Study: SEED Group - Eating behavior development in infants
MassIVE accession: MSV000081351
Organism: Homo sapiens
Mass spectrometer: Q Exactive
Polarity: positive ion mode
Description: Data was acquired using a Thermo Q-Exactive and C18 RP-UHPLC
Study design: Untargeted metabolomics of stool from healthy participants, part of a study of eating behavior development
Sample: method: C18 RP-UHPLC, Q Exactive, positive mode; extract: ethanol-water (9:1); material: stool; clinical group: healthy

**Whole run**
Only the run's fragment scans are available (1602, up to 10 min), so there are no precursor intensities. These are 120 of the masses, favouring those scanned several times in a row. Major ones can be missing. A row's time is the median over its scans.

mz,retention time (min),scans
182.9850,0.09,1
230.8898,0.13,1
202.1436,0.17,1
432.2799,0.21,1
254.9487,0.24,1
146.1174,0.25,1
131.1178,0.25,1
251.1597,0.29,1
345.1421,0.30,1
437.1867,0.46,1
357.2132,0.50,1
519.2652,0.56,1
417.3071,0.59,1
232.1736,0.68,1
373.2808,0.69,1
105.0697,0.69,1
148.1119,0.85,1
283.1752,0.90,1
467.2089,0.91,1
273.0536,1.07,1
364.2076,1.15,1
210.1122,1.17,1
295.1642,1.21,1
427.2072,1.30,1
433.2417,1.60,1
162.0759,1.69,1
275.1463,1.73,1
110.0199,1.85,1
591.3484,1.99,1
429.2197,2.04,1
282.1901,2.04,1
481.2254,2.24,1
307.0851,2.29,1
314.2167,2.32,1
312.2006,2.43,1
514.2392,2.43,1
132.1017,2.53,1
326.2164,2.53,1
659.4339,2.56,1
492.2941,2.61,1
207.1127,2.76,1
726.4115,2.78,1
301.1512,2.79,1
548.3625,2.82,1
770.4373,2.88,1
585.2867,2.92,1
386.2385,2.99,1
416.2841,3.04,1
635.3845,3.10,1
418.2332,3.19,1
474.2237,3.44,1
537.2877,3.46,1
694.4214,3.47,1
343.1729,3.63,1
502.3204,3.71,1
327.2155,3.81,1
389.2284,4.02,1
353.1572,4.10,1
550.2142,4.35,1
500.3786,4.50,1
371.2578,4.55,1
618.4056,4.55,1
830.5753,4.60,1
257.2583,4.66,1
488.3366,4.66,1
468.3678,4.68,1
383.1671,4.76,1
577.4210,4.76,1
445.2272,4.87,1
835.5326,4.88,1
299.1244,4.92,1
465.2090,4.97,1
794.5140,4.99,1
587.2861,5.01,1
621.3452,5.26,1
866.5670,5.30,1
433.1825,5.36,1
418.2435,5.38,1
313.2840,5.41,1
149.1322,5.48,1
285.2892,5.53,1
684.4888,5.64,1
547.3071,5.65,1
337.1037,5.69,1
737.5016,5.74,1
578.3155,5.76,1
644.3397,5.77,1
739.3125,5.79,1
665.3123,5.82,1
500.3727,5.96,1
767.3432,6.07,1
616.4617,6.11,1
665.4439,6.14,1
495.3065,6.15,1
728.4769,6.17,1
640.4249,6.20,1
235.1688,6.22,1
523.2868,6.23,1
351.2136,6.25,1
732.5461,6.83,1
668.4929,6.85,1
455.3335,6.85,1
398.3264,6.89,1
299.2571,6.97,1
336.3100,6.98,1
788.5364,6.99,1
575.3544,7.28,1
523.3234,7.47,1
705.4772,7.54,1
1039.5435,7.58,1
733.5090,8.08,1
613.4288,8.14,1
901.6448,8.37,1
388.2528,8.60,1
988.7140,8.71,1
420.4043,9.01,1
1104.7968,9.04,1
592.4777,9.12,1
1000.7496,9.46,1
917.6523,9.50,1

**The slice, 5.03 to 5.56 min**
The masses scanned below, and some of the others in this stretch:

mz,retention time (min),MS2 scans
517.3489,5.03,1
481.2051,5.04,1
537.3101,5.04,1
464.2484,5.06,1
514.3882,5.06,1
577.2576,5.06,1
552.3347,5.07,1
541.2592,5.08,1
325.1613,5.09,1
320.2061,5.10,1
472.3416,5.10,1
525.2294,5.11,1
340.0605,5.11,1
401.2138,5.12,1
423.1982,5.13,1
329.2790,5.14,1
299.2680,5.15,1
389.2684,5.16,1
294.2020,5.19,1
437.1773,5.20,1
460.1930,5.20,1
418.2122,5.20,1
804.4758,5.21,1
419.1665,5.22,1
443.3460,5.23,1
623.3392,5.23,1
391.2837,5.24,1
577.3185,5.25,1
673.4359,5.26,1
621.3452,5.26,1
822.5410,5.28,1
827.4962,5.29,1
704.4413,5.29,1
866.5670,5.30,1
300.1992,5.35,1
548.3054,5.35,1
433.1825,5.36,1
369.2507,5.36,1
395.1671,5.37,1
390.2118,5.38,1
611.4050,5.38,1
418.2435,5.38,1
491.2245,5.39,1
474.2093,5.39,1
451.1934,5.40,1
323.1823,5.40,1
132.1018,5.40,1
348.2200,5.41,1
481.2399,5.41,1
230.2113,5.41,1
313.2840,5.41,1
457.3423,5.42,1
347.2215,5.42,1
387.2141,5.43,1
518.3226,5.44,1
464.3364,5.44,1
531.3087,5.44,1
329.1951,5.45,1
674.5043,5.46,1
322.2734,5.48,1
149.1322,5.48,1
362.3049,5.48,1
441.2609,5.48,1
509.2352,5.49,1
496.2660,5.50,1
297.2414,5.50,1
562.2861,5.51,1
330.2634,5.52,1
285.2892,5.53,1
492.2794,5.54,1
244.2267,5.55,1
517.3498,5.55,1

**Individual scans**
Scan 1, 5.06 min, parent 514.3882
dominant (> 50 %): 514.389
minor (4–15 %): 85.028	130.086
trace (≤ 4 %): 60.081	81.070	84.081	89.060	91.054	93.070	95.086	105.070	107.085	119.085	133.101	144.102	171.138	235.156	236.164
Best ion formula, uncertain: C32H52NO4+. Confidence 0.88.
Peak assignments:
- 514.389 = C32H52NO4+ (precursor)
- 236.164 = C14H22NO2+
- 235.156 = C14H21NO2+•
- 171.138 = C10H19O2+
- 144.102 = C7H14NO2+
- 130.086 = C6H12NO2+
- 119.085 = C9H11+
- 107.085 = C8H11+
- 105.070 = C8H9+
- 95.086 = C7H11+
- 93.070 = C7H9+
- 91.054 = C7H7+
- 85.028 = C4H5O2+
- 84.081 = C5H10N+
- 81.070 = C6H9+
- 60.081 = C3H10N+

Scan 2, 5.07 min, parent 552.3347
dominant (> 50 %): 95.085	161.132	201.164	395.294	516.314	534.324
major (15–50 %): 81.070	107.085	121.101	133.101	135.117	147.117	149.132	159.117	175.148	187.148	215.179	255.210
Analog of Cys-UDCA (CC(CCC(=O)NC(CS)C(=O)O)C1CCC2C3C(O)CC4CC(O)CCC4(C)C3CCC12C); mass difference +56.0262, +C3H4O. So [M+H]+ of C30H49NO6S. Treat the relationship as a lead only.
Peak assignments:
- 516.314 = C30H46NO4S+
- 395.294 = C27H39O2+
- 255.210 = C19H27+
- 215.179 = C16H23+
- 201.164 = C15H21+
- 187.148 = C14H19+
- 175.148 = C13H19+
- 161.132 = C12H17+
- 159.117 = C12H15+
- 149.132 = C11H17+
- 147.117 = C11H15+
- 135.117 = C10H15+
- 121.101 = C9H13+
- 107.085 = C8H11+
- 95.085 = C7H11+
- 81.070 = C6H9+

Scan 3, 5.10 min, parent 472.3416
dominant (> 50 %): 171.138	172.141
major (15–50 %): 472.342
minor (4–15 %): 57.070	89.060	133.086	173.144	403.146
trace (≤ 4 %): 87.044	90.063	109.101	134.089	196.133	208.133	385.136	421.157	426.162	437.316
Best ion formula, uncertain: C29H46NO4+. Confidence 0.51.
Peak assignments:
- 472.342 = C29H46NO4+ (precursor)
- 171.138 = C10H19O2+
- 57.070 = C4H9+

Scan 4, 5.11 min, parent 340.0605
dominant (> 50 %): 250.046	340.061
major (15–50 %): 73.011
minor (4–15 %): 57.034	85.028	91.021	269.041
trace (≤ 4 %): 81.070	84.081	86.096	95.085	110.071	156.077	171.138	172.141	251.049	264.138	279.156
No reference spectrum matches. No confident formula. Small ions: 86.096 C5H12N+, 85.028 C4H5O2+, 57.034 C3H5O+.

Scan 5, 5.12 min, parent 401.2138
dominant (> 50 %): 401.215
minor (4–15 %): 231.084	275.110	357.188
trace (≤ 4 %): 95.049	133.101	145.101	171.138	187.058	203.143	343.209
Likely formula C18H34O8 ([M+Na]+, ion C18H34NaO8+). Confidence 0.98. Class: Carboxylic acids and derivatives.
Chance of each structure for C18H34O8 [M+Na]+:
- CCCCCCCC(=O)OCCOCCOCCOCCOCC(=O)O, p=48%
- CCCCC(CC)C(=O)OCCOCCOCCOCCOCC(=O)O, p=25%
- none of these, p=27%
Peak assignments:
- 401.215 = C18H34NaO8+ (precursor)
- 357.188 = C16H30NaO7+
- 343.209 = C16H32NaO6+
- 275.110 = C10H20NaO7+
- 231.084 = C8H16NaO6+
- 203.143 = C14H19O+
- 187.058 = C6H12NaO5+
- 171.138 = C10H19O2+
- 145.101 = C11H13+
- 95.049 = C6H7O+

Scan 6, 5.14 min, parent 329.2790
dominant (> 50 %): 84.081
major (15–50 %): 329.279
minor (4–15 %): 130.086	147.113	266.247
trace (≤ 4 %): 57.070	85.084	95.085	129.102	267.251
Level 2: Lauroyl Lysine | C18H36N2O3 | [M+H]+ | CCCCCCCCCCCC(=O)NCCCCC(N)C(=O)O The spectrum does not place double bonds or branches. Belongs to Carboxylic acids and derivatives.
Peak assignments:
- 329.279 = C18H37N2O3+ (precursor)
- 266.247 = C17H32NO+
- 147.113 = C6H15N2O2+
- 130.086 = C6H12NO2+
- 129.102 = C6H13N2O+
- 84.081 = C5H10N+

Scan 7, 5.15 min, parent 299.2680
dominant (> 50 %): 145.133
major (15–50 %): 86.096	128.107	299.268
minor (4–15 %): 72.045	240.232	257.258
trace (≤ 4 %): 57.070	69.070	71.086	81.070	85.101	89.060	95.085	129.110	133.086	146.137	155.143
Likely formula C17H34N2O2 ([M+H]+, ion C17H35N2O2+). Confidence 0.98. Class: Carboximidic acids and derivatives.
Chance of each structure for C17H34N2O2 [M+H]+:
- CCCCCCCCCC(=O)NCCCCCNC(C)=O (in silico), p=22%
- none of these, p=78%
Peak assignments:
- 299.268 = C17H35N2O2+ (precursor)
- 257.258 = C15H33N2O+
- 240.232 = C15H30NO+
- 145.133 = C7H17N2O+
- 128.107 = C7H14NO+
- 86.096 = C5H12N+
- 72.045 = C3H6NO+

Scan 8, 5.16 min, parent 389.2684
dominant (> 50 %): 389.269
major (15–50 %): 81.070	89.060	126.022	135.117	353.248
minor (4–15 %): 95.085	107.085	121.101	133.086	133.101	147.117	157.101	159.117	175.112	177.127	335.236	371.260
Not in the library, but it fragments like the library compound (CC(CCC(=O)O)C1CCC2C3CC(=O)C4CC(O)CCC4(C)C3CCC12C) offset by -2.0157 = -H2. So [M+H]+ of C24H36O4. The link is tentative.
Peak assignments:
- 389.269 = C24H37O4+ (precursor)
- 353.248 = C24H33O2+
- 335.236 = C24H31O+
- 177.127 = C12H17O+
- 175.112 = C12H15O+
- 159.117 = C12H15+
- 157.101 = C12H13+
- 147.117 = C11H15+
- 135.117 = C10H15+
- 121.101 = C9H13+
- 107.085 = C8H11+
- 95.085 = C7H11+
- 81.070 = C6H9+

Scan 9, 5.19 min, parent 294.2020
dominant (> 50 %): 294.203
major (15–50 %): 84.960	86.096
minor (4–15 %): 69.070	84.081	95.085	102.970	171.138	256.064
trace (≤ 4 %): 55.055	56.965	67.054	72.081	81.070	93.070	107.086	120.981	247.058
Best ion formula, uncertain: C15H29NNaO3+. Another ion of the same compound would help confirm this.

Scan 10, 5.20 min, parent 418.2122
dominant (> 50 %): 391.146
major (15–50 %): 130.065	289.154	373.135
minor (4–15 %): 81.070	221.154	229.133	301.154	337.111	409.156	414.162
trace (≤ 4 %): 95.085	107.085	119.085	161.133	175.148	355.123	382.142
Likely formula C25H27N3O3 ([M+H]+, ion C25H28N3O3+). Much of the strong signal is not assigned to this ion.

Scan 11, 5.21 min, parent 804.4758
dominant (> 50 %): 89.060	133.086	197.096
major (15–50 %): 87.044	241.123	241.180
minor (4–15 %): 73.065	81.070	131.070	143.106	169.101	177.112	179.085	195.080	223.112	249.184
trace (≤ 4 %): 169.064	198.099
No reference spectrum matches. No confident formula. Small ions: 169.101 C13H13+, 143.106 C8H15O2+, 89.060 C4H9O2+, 87.044 C4H7O2+. Often a marker: 89.060 (polyethylene glycol unit); isomers are possible.

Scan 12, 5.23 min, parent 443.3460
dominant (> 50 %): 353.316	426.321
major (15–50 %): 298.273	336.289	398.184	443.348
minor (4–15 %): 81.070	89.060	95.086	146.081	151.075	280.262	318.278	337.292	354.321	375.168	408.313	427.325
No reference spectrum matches. Tentative formulas, best first: C24H47N2O5+, score 0.77. Assuming C24H47N2O5+: assigned ions: 426.321 C24H44NO5+, 353.316 C21H41N2O2+, 336.289 C21H38NO2+, 318.278 C21H36NO+, 298.273 C18H36NO2+, 280.262 C18H34NO+, 151.075 C9H11O2+, 146.081 C6H12NO3+, 95.086 C7H11+, 81.070 C6H9+.

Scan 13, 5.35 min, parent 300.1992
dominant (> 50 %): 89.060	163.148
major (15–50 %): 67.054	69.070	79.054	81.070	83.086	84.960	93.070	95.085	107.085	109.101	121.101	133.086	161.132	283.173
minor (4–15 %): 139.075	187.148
Best ion formula, uncertain: C16H30NO2S+. A better scan would help confirm this. Confidence 0.85.
Peak assignments:
- 283.173 = C16H27O2S+
- 187.148 = C14H19+
- 163.148 = C12H19+
- 161.132 = C12H17+
- 139.075 = C8H11O2+
- 121.101 = C9H13+
- 109.101 = C8H13+
- 107.085 = C8H11+
- 95.085 = C7H11+
- 93.070 = C7H9+
- 83.086 = C6H11+
- 81.070 = C6H9+
- 79.054 = C6H7+
- 69.070 = C5H9+
- 67.054 = C5H7+

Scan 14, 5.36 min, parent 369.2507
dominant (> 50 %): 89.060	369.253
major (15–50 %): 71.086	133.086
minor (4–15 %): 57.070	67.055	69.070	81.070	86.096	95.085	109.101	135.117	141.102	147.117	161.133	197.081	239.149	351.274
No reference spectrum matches. Tentative formulas, best first: C16H38N2O5P+, score 0.23. Small ions: 161.133 C12H17+, 147.117 C11H15+, 141.102 C7H13N2O+, 135.117 C10H15+, 109.101 C8H13+, 95.085 C7H11+, 89.060 C4H9O2+, 86.096 C5H12N+, 81.070 C6H9+, 71.086 C5H11+, 69.070 C5H9+, 67.055 C5H7+, 57.070 C4H9+. Often a marker: 89.060 (polyethylene glycol unit); isomers are possible.

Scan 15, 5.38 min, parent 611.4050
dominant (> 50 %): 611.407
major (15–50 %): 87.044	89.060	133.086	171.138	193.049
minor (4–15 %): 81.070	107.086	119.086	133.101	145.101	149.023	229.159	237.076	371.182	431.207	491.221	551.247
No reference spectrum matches. No confident formula. Small ions: 171.138 C10H19O2+, 145.101 C11H13+, 119.086 C9H11+, 107.086 C8H11+, 89.060 C4H9O2+, 87.044 C4H7O2+, 81.070 C6H9+. Often a marker: 89.060 (polyethylene glycol unit); isomers are possible.

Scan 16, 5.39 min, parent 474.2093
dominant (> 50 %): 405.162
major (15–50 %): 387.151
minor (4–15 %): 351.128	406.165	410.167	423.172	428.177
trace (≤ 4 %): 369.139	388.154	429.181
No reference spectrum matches. Tentative formulas, best first: C18H37NO11P+, score 0.13.

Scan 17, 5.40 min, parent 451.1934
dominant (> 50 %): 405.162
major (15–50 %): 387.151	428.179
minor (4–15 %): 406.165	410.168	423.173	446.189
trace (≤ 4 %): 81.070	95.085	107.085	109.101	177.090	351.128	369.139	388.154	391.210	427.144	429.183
Best ion formula, uncertain: C21H32NaO9+. Another ion of the same compound would help confirm this. Much of the strong signal is not assigned to this ion.

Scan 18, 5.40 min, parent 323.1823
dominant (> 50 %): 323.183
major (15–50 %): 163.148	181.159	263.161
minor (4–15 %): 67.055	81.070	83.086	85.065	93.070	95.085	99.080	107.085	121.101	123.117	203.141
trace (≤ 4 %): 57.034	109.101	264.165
Likely formula C16H28O5 ([M+Na]+, ion C16H28NaO5+). Confidence 0.78.
Peak assignments:
- 323.183 = C16H28NaO5+ (precursor)
- 263.161 = C14H24NaO3+
- 203.141 = C12H20NaO+
- 181.159 = C12H21O+
- 163.148 = C12H19+
- 123.117 = C9H15+
- 121.101 = C9H13+
- 109.101 = C8H13+
- 107.085 = C8H11+
- 99.080 = C6H11O+
- 95.085 = C7H11+
- 93.070 = C7H9+
- 85.065 = C5H9O+
- 83.086 = C6H11+
- 81.070 = C6H9+
- 67.055 = C5H7+
- 57.034 = C3H5O+

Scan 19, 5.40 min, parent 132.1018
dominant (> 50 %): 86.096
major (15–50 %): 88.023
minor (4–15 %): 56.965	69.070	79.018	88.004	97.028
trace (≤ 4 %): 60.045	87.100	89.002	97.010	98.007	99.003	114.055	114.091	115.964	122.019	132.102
[M+H]+ of C6H13NO2; a weak lead is Leucine, CC(C)CC(N)C(=O)O or something close to it. Confidence 0.50. Class: Carboxylic acids and derivatives.
Peak assignments:
- 132.102 = C6H14NO2+ (precursor)
- 86.096 = C5H12N+
- 69.070 = C5H9+

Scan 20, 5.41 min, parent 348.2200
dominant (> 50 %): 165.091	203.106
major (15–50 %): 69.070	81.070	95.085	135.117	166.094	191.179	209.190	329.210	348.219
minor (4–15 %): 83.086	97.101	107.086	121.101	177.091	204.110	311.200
Composition C17H34NO4S+; not identified further. A better scan would help confirm this. Confidence 0.96.
Peak assignments:
- 348.219 = C17H34NO4S+ (precursor)
- 209.190 = C14H25O+
- 191.179 = C14H23+
- 177.091 = C11H13O2+
- 165.091 = C10H13O2+
- 135.117 = C10H15+
- 121.101 = C9H13+
- 107.086 = C8H11+
- 97.101 = C7H13+
- 95.085 = C7H11+
- 83.086 = C6H11+
- 81.070 = C6H9+
- 69.070 = C5H9+

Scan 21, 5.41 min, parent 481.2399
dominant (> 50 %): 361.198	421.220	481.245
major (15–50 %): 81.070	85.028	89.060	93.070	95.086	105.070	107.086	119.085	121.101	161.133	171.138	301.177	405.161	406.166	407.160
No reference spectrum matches. No confident formula. Precursor loses C2H4O2 to 421.220, C6H12O6 to 301.177. Small ions: 171.138 C10H19O2+, 161.133 C12H17+, 121.101 C9H13+, 119.085 C9H11+, 107.086 C8H11+, 105.070 C8H9+, 95.086 C7H11+, 93.070 C7H9+, 89.060 C4H9O2+, 85.028 C4H5O2+, 81.070 C6H9+. Often a marker: 89.060 (polyethylene glycol unit); isomers are possible.

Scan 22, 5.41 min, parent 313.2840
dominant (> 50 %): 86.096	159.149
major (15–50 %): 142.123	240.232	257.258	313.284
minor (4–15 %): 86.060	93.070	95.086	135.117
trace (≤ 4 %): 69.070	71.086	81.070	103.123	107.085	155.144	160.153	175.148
Level 4: C18H36N2O2 | [M+H]+.
Peak assignments:
- 313.284 = C18H37N2O2+ (precursor)
- 257.258 = C15H33N2O+
- 240.232 = C15H30NO+
- 159.149 = C8H19N2O+
- 142.123 = C8H16NO+
- 135.117 = C10H15+
- 95.086 = C7H11+
- 93.070 = C7H9+
- 86.096 = C5H12N+
- 86.060 = C4H8NO+

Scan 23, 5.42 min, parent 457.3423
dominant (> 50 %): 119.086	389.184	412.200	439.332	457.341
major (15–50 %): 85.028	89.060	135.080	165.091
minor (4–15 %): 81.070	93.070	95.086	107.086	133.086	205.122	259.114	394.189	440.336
Likely formula C28H44N2O3 ([M+H]+, ion C28H45N2O3+). A better scan would help confirm this. Confidence 0.83.
Peak assignments:
- 457.341 = C28H45N2O3+ (precursor)
- 439.332 = C28H43N2O2+
- 205.122 = C13H17O2+
- 165.091 = C10H13O2+
- 135.080 = C9H11O+
- 119.086 = C9H11+
- 107.086 = C8H11+
- 95.086 = C7H11+
- 93.070 = C7H9+
- 85.028 = C4H5O2+
- 81.070 = C6H9+

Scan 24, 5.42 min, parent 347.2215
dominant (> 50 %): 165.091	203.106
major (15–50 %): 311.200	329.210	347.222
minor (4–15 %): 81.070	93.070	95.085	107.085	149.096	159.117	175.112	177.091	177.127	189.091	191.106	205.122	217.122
Composition C21H31O4+; not identified further. Confidence 1.00.
Peak assignments:
- 347.222 = C21H31O4+ (precursor)
- 329.210 = C21H29O3+
- 311.200 = C21H27O2+
- 217.122 = C14H17O2+
- 205.122 = C13H17O2+
- 203.106 = C13H15O2+
- 191.106 = C12H15O2+
- 189.091 = C12H13O2+
- 177.127 = C12H17O+
- 177.091 = C11H13O2+
- 175.112 = C12H15O+
- 165.091 = C10H13O2+
- 159.117 = C12H15+
- 149.096 = C10H13O+
- 107.085 = C8H11+
- 95.085 = C7H11+
- 93.070 = C7H9+
- 81.070 = C6H9+

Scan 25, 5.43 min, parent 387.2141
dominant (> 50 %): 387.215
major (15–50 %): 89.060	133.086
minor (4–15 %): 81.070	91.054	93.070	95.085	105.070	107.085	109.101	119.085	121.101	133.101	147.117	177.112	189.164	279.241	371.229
Likely formula C21H32O5 ([M+Na]+, ion C21H32NaO5+). Confidence 0.84.
Peak assignments:
- 387.215 = C21H32NaO5+ (precursor)
- 189.164 = C14H21+
- 147.117 = C11H15+
- 121.101 = C9H13+
- 119.085 = C9H11+
- 109.101 = C8H13+
- 107.085 = C8H11+
- 105.070 = C8H9+
- 95.085 = C7H11+
- 93.070 = C7H9+
- 91.054 = C7H7+
- 81.070 = C6H9+

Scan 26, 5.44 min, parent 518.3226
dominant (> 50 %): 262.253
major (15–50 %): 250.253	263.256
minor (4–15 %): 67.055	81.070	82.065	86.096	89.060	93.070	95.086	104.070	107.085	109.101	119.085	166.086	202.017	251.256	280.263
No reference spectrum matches. No confident formula. Small ions: 119.085 C9H11+, 109.101 C8H13+, 107.085 C8H11+, 104.070 C4H10NO2+, 95.086 C7H11+, 93.070 C7H9+, 89.060 C4H9O2+, 86.096 C5H12N+, 82.065 C5H8N+, 81.070 C6H9+, 67.055 C5H7+.

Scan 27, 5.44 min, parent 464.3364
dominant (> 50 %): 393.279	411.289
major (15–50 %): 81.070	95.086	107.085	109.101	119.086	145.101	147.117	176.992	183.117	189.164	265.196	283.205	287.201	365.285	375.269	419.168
Composition C27H46NO5+; not identified further. Confidence 0.99. Class: Steroids and steroid derivatives.
Peak assignments:
- 411.289 = C27H39O3+
- 393.279 = C27H37O2+
- 375.269 = C27H35O+
- 365.285 = C26H37O+
- 287.201 = C19H27O2+
- 189.164 = C14H21+
- 183.117 = C14H15+
- 147.117 = C11H15+
- 145.101 = C11H13+
- 119.086 = C9H11+
- 109.101 = C8H13+
- 107.085 = C8H11+
- 95.086 = C7H11+
- 81.070 = C6H9+

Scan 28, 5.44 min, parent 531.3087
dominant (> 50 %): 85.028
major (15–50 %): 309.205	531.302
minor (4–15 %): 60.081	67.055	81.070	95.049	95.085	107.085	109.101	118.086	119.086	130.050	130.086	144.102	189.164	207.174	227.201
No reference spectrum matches. Tentative formulas, best first: C26H47N2O7S+, score 0.64. Assuming C26H47N2O7S+: assigned product ions: 309.205 C18H29O4+, 227.201 C14H27O2+, 207.174 C14H23O+, 189.164 C14H21+, 144.102 C7H14NO2+, 130.086 C6H12NO2+, 130.050 C5H8NO3+, 119.086 C9H11+, 118.086 C5H12NO2+, 109.101 C8H13+, 107.085 C8H11+, 95.085 C7H11+, 95.049 C6H7O+, 85.028 C4H5O2+, 81.070 C6H9+, 67.055 C5H7+, 60.081 C3H10N+.

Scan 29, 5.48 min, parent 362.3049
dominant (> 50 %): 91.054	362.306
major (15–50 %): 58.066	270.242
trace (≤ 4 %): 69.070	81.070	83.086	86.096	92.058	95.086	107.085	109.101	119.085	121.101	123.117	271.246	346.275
Composition C23H40NO2+; not identified further. Confidence 1.00. Class: Benzene and substituted derivatives.
Peak assignments:
- 362.306 = C23H40NO2+ (precursor)
- 270.242 = C16H32NO2+
- 91.054 = C7H7+
- 58.066 = C3H8N+

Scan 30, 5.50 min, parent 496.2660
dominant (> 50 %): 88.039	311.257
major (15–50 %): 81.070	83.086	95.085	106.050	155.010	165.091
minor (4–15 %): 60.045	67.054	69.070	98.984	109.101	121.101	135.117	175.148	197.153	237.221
Tentatively the lipid LPS 16:1 (C22H42NO9P, [M+H]+). Confidence 0.52.
Peak assignments:
- 311.257 = C19H35O3+
- 237.221 = C16H29O+
- 197.153 = C12H21O2+
- 175.148 = C13H19+
- 165.091 = C10H13O2+
- 155.010 = C3H8O5P+
- 135.117 = C10H15+
- 121.101 = C9H13+
- 109.101 = C8H13+
- 106.050 = C3H8NO3+
- 98.984 = H4O4P+
- 95.085 = C7H11+
- 88.039 = C3H6NO2+
- 83.086 = C6H11+
- 81.070 = C6H9+
- 69.070 = C5H9+
- 67.054 = C5H7+
- 60.045 = C2H6NO+

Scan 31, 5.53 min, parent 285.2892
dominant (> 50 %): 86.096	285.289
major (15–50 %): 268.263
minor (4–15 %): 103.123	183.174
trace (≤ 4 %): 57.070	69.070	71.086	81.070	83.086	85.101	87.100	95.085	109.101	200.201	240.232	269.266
Likely formula C17H36N2O ([M+H]+, ion C17H37N2O+). Confidence 0.99. Class: Fatty Acyls.
Chance of each structure for C17H36N2O [M+H]+:
- N-(5-aminopentyl)dodecanamide, CCCCCCCCCCCC(=O)NCCCCCN (in silico), p=9%
- 7-amino-N-decylheptanamide, CCCCCCCCCCNC(=O)CCCCCCN, p=5%
- N-(6-aminohexyl)undecanamide, CCCCCCCCCCC(=O)NCCCCCCN, p=3%
- none of these, p=83%
Peak assignments:
- 285.289 = C17H37N2O+ (precursor)
- 268.263 = C17H34NO+
- 183.174 = C12H23O+
- 103.123 = C5H15N2+
- 86.096 = C5H12N+

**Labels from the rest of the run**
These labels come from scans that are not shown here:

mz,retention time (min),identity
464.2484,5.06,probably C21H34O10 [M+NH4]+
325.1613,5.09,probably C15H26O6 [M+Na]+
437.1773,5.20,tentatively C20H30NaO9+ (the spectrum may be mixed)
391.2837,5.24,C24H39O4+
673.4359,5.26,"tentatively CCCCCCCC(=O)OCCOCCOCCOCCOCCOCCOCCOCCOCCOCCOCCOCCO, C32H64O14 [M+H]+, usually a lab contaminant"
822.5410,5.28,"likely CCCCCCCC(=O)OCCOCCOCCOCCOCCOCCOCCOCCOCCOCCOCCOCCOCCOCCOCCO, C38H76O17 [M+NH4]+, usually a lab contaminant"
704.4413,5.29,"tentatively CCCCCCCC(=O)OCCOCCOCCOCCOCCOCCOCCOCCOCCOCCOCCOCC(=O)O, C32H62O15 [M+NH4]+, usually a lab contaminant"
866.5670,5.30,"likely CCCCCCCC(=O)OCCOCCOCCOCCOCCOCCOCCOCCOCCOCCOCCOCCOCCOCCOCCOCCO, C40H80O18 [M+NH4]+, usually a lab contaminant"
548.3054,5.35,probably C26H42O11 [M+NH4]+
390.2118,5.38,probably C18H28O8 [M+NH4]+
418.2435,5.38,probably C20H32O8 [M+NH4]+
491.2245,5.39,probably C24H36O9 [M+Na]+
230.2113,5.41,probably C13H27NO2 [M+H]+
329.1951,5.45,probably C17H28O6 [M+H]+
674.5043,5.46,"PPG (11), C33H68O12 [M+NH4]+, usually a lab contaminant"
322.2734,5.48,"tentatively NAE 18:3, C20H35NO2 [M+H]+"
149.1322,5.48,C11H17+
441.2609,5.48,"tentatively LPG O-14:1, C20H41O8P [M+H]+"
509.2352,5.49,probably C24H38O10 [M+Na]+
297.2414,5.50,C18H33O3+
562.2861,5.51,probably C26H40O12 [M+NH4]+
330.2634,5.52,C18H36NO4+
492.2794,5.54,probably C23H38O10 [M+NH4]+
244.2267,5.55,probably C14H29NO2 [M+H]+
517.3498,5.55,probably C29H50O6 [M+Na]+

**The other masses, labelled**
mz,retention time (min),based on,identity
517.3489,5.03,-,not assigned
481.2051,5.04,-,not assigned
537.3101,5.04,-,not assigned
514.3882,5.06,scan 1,tentatively C32H52NO4+
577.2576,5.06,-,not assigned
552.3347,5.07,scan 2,probably C30H49NO6S [M+H]+
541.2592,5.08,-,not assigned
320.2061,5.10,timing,probably [M+NH4]+ of the molecule that gives 325.1613 (C15H26O6)
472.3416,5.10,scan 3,tentatively C29H46NO4+
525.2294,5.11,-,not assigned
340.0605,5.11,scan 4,not assigned
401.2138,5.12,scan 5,probably C18H34O8 [M+Na]+
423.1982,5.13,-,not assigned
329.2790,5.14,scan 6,"putatively Lauroyl Lysine or an isomer, C18H36N2O3 [M+H]+"
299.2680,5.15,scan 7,probably C17H34N2O2 [M+H]+
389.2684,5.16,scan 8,probably C24H36O4 [M+H]+
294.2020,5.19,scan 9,tentatively C15H29NNaO3+
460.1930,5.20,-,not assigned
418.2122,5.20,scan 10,probably C25H27N3O3 [M+H]+ (the spectrum may be mixed)
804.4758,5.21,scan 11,not assigned
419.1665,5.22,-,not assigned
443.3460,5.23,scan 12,not assigned
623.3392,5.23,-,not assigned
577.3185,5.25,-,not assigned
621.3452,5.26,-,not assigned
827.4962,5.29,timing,"probably [M+Na]+ of the molecule that gives 822.5410 (C38H76O17), usually a lab contaminant"
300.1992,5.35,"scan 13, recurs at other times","tentatively C16H30NO2S+ (perhaps background, or a peak's tail)"
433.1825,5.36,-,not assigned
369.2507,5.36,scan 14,not assigned
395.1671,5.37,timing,probably [M+Na]+ of the molecule that gives 390.2118 (C18H28O8)
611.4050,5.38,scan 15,not assigned
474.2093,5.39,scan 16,not assigned
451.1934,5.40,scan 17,tentatively C21H32NaO9+ (the spectrum may be mixed)
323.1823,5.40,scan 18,probably C16H28O5 [M+Na]+
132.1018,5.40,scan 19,"tentatively Leucine or an isomer, C6H13NO2 [M+H]+"
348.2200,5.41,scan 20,probably C17H34NO4S+
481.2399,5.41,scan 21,not assigned
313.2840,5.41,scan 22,probably C18H36N2O2 [M+H]+
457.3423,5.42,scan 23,probably C28H44N2O3 [M+H]+
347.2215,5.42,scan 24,C21H31O4+
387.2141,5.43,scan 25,probably C21H32O5 [M+Na]+
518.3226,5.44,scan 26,not assigned
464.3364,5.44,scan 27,C27H46NO5+
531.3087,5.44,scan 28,not assigned
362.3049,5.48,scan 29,C23H40NO2+
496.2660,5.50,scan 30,"tentatively LPS 16:1, C22H42NO9P [M+H]+"
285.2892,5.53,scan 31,probably C17H36N2O [M+H]+

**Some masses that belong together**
- At 5.09 min, 2 masses probably come from one molecule, C15H26O6: 325.1613 [M+Na]+ and 320.2061 [M+NH4]+.
- At 5.28 min, 2 masses probably come from one molecule, likely CCCCCCCC(=O)OCCOCCOCCOCCOCCOCCOCCOCCOCCOCCOCCOCCOCCOCCOCCO (C38H76O17), usually a lab contaminant: 822.5410 [M+NH4]+ and 827.4962 [M+Na]+.
- At 5.38 min, 2 masses probably come from one molecule, C18H28O8: 390.2118 [M+NH4]+ and 395.1671 [M+Na]+.